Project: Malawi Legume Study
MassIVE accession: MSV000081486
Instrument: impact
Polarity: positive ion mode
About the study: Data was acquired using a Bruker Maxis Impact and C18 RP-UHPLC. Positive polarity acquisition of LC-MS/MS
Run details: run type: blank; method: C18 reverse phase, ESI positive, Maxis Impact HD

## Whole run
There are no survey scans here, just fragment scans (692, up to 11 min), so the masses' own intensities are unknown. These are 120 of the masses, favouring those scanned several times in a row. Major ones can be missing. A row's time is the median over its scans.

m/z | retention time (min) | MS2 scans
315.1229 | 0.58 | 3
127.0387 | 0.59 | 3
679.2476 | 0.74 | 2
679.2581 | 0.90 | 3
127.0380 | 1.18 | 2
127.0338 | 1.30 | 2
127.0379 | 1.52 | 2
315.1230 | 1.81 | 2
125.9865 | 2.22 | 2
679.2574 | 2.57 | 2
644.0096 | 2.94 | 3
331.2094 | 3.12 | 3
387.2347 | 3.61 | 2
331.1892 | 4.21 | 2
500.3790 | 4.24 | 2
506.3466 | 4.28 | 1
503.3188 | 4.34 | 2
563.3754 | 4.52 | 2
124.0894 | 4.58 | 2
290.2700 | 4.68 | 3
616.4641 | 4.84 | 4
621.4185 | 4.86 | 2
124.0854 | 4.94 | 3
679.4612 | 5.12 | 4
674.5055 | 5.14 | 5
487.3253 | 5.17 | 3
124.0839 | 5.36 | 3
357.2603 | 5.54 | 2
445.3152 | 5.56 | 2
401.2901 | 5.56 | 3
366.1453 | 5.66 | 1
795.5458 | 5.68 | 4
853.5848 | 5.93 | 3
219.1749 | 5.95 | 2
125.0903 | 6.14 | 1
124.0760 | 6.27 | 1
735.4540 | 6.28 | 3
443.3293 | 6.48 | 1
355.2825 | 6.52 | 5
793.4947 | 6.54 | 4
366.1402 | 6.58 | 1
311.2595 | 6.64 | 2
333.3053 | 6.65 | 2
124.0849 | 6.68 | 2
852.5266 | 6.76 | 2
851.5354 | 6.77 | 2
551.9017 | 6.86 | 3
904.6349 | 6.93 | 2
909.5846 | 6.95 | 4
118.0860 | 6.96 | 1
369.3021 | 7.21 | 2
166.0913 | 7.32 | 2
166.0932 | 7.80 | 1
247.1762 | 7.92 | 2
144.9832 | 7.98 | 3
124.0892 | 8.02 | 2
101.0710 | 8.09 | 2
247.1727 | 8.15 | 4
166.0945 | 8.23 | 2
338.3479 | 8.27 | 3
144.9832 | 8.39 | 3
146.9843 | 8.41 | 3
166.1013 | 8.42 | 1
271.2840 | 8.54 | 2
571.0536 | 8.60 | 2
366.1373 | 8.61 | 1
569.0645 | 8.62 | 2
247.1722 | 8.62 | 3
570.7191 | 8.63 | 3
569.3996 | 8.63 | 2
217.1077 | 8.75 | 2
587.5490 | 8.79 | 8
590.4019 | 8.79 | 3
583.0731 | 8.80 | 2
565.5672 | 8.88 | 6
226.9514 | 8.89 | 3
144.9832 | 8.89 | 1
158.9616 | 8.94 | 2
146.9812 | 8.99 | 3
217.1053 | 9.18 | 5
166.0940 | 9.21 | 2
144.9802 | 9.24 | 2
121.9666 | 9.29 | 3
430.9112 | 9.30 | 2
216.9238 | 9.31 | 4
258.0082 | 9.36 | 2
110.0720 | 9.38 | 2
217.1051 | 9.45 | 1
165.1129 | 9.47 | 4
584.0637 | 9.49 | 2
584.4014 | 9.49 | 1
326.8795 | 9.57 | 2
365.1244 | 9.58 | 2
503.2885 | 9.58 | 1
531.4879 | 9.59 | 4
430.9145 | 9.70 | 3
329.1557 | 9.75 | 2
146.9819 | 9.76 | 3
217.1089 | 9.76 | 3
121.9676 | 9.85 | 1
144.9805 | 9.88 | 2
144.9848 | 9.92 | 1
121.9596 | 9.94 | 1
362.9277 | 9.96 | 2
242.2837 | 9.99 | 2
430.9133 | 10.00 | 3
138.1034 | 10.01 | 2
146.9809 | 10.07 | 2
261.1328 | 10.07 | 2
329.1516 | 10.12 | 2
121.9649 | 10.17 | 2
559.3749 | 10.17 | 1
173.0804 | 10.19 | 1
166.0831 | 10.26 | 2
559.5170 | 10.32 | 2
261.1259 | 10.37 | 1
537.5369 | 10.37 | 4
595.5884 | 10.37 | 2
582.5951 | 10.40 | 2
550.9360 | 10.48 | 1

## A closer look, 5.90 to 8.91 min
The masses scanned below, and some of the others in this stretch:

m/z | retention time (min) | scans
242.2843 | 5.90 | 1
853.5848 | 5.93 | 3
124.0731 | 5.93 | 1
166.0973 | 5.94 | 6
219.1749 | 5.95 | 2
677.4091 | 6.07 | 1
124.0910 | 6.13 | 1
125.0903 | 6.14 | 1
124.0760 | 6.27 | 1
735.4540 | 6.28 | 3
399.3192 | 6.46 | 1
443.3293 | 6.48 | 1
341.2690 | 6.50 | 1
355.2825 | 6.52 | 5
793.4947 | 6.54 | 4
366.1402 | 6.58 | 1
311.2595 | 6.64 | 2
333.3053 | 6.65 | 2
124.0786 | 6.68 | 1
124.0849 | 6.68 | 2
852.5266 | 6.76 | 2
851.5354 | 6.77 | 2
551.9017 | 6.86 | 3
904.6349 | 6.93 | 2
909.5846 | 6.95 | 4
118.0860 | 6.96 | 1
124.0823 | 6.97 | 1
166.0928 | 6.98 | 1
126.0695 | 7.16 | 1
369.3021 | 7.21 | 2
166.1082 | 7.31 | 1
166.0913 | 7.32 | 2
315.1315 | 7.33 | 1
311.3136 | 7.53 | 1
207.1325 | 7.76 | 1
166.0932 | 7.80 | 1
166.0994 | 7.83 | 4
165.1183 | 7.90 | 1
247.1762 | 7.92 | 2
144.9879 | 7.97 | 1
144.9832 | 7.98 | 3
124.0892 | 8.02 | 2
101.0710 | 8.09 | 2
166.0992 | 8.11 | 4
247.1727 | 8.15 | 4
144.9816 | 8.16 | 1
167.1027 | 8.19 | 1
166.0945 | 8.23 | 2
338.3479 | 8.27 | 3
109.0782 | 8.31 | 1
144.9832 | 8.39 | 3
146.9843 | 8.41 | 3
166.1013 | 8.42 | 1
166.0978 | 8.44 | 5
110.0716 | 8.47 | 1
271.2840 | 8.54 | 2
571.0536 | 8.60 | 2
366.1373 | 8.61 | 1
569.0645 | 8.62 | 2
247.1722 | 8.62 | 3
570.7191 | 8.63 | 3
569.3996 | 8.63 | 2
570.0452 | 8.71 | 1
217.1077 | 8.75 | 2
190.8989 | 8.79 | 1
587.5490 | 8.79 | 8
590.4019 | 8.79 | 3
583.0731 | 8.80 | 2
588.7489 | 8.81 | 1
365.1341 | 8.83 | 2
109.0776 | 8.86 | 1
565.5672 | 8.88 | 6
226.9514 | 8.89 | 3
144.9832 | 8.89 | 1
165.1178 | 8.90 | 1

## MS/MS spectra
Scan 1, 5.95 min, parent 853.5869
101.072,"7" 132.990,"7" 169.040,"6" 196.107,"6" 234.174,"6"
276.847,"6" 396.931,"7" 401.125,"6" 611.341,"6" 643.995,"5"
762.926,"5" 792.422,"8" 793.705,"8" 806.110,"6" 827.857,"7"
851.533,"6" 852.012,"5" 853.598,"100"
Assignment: Ion formula C42H86NaO15+; adduct and structure open. This ion alone may not settle the call.

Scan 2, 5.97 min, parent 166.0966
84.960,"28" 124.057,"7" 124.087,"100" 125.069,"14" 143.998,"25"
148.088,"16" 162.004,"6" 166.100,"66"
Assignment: Losses from the precursor: C2H2O to 124.087. Candidate ion formulas, none certain: C8H12N3O+ 0.45.

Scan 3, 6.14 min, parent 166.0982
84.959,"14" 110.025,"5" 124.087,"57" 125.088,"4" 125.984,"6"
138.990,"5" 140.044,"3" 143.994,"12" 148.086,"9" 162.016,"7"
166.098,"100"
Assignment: Losses from the precursor: C2H2O to 124.087. Candidate ion formulas, none certain: C8H12N3O+ 0.16.

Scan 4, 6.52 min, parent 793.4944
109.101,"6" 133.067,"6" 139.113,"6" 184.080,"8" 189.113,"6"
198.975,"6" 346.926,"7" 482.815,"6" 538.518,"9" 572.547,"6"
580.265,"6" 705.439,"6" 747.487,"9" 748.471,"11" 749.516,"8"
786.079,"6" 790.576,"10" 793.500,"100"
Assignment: Ion formula probably C42H75NaO10P+. This ion alone may not settle the call.

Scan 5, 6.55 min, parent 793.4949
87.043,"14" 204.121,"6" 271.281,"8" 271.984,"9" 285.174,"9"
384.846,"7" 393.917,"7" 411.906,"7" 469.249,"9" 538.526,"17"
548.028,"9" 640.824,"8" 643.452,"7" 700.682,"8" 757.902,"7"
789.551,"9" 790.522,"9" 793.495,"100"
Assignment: Ion formula probably C42H75NaO10P+. This ion alone may not settle the call.

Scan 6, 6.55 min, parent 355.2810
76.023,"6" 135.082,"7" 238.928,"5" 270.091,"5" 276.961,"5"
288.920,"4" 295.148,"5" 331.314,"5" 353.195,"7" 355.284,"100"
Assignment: Ion formula probably C19H40NaO4+. This ion alone may not settle the call.

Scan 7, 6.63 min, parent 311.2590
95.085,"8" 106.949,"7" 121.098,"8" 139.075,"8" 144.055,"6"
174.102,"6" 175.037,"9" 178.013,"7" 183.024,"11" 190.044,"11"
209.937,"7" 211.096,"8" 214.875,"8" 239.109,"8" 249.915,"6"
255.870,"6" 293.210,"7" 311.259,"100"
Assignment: Ion formula probably C19H35O3+. A better scan would help confirm this.

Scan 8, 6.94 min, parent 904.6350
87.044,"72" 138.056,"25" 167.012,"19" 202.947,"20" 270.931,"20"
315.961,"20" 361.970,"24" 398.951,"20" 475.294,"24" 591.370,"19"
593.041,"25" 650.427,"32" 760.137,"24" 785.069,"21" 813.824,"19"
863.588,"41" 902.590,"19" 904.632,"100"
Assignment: Low-mass fragments fit 138.056 C7H8NO2+, 87.044 C4H7O2+.

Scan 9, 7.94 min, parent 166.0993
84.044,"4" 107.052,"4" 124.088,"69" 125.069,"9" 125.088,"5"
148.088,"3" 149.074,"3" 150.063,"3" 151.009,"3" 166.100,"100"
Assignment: Losses from the precursor: C2H2O to 124.088. Low-mass fragments fit 84.044 C4H6NO+.

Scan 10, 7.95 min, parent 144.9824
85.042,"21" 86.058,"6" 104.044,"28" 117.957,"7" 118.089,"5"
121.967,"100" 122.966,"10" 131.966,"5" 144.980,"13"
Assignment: Reads as inorganic or metal-containing ion.

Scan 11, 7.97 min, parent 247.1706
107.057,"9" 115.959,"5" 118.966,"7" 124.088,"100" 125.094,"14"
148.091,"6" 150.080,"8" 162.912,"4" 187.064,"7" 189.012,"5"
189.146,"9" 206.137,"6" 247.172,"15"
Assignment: Ion formula probably C16H23O2+. A better scan would help confirm this.

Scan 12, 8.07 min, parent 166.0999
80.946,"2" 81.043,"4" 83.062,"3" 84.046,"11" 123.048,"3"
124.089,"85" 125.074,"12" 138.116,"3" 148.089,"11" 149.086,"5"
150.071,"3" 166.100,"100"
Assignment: Losses from the precursor: H2O to 148.089, C2H2O to 124.089. Low-mass fragments fit 84.046 C4H6NO+.

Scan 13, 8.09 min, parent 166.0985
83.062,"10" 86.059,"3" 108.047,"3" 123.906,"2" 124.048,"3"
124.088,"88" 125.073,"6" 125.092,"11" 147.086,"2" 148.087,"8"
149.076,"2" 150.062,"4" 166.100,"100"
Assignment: Losses from the precursor: C2H2O to 124.088. Low-mass fragments fit 83.062 C4H7N2+. Candidate ion formulas, none certain: C8H12N3O+ 0.18.

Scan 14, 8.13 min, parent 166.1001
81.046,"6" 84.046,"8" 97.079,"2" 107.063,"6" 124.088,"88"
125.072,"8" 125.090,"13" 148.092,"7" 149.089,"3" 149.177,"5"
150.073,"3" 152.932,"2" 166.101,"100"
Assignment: Low-mass fragments fit 125.072 C6H9N2O+, 81.046 C4H5N2+.

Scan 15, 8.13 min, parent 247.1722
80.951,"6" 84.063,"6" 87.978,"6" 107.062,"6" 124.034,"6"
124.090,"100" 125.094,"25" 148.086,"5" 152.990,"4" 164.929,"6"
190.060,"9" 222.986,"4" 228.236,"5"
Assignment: Possibly a dimer of the ion at 124.090. Candidate ion formulas, none certain: C13H27O2S+ 0.10.

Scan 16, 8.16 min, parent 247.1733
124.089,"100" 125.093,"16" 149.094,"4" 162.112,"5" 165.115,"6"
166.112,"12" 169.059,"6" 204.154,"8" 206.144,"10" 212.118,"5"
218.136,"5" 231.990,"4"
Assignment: Possibly a dimer of the ion at 124.089. Candidate ion formulas, none certain: C13H27O2S+ 0.11.

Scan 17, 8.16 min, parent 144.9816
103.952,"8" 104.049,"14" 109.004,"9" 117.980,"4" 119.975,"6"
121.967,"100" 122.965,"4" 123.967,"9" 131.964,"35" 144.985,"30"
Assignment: Reads as inorganic or metal-containing ion.

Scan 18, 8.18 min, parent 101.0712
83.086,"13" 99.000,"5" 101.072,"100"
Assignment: Ion formula probably C4H9N2O+. A better scan would help confirm this.

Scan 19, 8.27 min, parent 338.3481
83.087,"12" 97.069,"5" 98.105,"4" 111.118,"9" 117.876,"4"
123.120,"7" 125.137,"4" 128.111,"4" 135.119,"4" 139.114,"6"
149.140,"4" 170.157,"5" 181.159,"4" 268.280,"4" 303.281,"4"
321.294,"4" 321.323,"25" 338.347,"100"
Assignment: Losses from the precursor: NH3 to 321.323.

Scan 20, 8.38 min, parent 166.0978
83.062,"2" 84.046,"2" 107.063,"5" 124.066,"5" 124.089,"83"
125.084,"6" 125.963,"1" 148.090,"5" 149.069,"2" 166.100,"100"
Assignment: Candidate ion formulas, none certain: C8H12N3O+ 0.80. The first would be C8H11N3O as [M+H]+.

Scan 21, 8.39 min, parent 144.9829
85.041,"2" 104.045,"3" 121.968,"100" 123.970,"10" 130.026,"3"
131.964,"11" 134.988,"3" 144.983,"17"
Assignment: Ion formula probably C5H2N2NaS+. A better scan would help confirm this. Much of the strong signal is not assigned to this ion.

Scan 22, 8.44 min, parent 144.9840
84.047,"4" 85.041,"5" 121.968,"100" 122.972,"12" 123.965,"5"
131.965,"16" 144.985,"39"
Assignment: Ion formula probably C5H2N2NaS+. A better scan would help confirm this. Much of the strong signal is not assigned to this ion.

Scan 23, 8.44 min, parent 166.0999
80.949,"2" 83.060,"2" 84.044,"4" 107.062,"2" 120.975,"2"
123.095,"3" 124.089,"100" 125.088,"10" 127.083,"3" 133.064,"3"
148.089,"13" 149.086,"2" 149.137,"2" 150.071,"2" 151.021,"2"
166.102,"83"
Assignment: Losses from the precursor: H2O to 148.089, C2H2O to 124.089.

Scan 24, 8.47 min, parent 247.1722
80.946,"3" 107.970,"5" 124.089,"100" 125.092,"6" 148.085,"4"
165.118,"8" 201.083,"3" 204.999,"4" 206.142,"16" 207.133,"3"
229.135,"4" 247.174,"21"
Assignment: Possibly a dimer of the ion at 124.089. Candidate ion formulas, none certain: C13H27O2S+ 0.10.

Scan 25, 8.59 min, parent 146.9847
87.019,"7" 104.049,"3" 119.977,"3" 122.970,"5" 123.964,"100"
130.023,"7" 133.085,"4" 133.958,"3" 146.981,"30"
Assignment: Reads as inorganic or metal-containing ion.

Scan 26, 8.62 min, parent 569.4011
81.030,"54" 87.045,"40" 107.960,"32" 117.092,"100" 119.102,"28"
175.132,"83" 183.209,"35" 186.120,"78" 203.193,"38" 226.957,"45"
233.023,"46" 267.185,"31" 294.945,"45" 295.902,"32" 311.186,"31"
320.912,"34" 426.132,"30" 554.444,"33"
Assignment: Low-mass fragments fit 117.092 C6H13O2+, 87.045 C4H7O2+.

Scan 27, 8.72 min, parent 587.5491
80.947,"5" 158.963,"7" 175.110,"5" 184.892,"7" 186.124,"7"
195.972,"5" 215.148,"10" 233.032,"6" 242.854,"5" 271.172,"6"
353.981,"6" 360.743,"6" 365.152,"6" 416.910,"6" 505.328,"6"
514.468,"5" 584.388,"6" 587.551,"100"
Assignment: Ion formula probably C36H72N2NaO2+. This ion alone may not settle the call.

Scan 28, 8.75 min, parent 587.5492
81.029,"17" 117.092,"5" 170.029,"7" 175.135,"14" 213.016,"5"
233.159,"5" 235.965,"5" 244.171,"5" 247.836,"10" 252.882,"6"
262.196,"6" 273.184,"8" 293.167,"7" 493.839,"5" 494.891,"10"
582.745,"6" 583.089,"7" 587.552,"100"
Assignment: Ion formula probably C36H72N2NaO2+. This ion alone may not settle the call.

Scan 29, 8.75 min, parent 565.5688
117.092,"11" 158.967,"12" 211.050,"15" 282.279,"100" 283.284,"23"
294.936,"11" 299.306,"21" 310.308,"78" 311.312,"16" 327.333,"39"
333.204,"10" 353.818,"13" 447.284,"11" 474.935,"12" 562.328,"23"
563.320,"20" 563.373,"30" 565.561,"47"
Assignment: Ion formula probably C36H73N2O2+. A better scan would help confirm this.

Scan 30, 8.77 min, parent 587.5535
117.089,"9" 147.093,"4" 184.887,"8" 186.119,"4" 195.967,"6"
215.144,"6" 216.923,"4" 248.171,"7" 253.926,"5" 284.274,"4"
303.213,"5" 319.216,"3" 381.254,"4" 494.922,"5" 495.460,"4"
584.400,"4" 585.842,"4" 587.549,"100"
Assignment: Ion formula probably C36H72N2NaO2+. This ion alone may not settle the call.

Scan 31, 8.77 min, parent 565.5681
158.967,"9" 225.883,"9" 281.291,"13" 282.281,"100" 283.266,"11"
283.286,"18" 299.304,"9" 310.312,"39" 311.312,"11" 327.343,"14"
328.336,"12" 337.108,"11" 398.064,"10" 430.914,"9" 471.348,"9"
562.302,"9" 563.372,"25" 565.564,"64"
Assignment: Ion formula probably C36H73N2O2+.
Structure candidates for C36H72N2O2 [M+H]+, most likely first: N-[2-(hexadecanoylamino)ethyl]octadecanamide, CCCCCCCCCCCCCCCCCC(=O)NCCNC(=O)CCCCCCCCCCCCCCC (0.20) | N-[4-(hexadecanoylamino)butyl]hexadecanamide, CCCCCCCCCCCCCCCC(=O)NCCCCNC(=O)CCCCCCCCCCCCCCC (0.08) | other (0.72)
Peak assignments: m/z 565.564 C36H73N2O2+ (precursor) | m/z 310.312 C20H40NO+ | m/z 299.304 C18H39N2O+ | m/z 282.281 C18H36NO+

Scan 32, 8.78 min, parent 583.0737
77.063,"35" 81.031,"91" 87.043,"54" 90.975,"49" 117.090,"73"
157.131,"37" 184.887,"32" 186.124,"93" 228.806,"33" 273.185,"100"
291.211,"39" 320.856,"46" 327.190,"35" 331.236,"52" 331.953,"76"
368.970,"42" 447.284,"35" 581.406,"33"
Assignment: Reads as inorganic or metal-containing ion. A better scan would help confirm this.

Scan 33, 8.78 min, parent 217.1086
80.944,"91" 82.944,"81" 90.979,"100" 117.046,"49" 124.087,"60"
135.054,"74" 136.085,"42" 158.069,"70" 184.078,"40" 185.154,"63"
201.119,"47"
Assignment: Reads as inorganic or metal-containing ion. A better scan would help confirm this.

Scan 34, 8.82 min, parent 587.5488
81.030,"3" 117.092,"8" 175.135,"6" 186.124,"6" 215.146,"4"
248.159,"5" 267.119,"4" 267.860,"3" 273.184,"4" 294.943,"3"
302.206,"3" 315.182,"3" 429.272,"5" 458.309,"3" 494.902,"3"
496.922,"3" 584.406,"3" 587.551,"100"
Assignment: Ion formula C36H72N2NaO2+; adduct and structure open. This ion alone may not settle the call.

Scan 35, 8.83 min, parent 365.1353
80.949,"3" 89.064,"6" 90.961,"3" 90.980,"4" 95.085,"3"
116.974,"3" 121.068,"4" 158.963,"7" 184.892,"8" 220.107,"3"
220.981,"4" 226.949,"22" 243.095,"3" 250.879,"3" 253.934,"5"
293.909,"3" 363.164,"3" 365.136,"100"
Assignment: Low-mass fragments fit 95.085 C7H11+.

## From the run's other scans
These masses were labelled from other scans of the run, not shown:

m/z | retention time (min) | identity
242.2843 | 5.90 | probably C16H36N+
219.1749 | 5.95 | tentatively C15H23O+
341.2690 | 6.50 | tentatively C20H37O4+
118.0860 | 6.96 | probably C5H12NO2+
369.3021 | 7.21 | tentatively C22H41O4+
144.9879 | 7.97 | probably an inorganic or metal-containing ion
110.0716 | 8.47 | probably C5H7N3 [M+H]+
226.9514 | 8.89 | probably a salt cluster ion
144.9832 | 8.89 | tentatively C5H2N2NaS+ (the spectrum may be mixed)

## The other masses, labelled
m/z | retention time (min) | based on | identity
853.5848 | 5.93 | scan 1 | probably C42H86NaO15+
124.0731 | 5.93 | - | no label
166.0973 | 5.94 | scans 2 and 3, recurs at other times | no label (perhaps background, or a peak's tail)
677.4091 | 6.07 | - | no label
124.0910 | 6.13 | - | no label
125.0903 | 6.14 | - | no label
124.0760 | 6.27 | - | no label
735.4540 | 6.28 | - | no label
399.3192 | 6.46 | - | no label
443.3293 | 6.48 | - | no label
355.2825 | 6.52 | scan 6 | tentatively C19H40NaO4+
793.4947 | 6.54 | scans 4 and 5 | tentatively C42H75NaO10P+
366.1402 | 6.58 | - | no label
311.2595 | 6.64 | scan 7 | tentatively C19H35O3+
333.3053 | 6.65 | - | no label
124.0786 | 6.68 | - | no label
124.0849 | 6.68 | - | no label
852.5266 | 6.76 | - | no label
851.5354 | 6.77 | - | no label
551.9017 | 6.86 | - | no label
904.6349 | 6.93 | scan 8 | no label
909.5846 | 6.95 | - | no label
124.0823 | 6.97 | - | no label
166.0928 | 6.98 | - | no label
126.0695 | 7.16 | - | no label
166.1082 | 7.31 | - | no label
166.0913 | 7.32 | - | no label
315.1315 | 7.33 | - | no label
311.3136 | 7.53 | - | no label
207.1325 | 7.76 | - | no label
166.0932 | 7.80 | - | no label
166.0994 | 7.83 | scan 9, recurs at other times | no label (perhaps background, or a peak's tail)
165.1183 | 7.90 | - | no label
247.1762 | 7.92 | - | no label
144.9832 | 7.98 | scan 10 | probably an inorganic or metal-containing ion
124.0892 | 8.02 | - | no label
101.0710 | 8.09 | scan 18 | tentatively C4H9N2O+
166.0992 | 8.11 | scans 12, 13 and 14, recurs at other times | no label (perhaps background, or a peak's tail)
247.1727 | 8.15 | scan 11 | tentatively C16H23O2+
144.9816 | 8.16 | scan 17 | probably an inorganic or metal-containing ion
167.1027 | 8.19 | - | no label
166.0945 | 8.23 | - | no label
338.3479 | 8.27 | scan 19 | no label
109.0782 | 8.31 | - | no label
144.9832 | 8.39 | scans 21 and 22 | tentatively C5H2N2NaS+ (the spectrum may be mixed)
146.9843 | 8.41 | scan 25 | probably an inorganic or metal-containing ion
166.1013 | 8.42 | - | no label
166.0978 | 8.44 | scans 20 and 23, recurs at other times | no label (perhaps background, or a peak's tail)
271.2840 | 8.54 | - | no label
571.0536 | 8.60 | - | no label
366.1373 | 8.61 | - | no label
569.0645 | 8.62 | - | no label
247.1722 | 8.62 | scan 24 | no label
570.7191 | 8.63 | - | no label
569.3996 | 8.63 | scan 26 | no label
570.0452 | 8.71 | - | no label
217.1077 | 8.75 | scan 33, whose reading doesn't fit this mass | no label
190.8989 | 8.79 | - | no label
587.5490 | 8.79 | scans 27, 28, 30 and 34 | tentatively C36H72N2NaO2+
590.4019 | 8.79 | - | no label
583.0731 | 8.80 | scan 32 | probably an inorganic or metal-containing ion
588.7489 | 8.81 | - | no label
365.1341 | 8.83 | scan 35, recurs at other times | no label (perhaps background, or a peak's tail)
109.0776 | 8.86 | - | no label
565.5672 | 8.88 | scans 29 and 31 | tentatively C36H73N2O2+
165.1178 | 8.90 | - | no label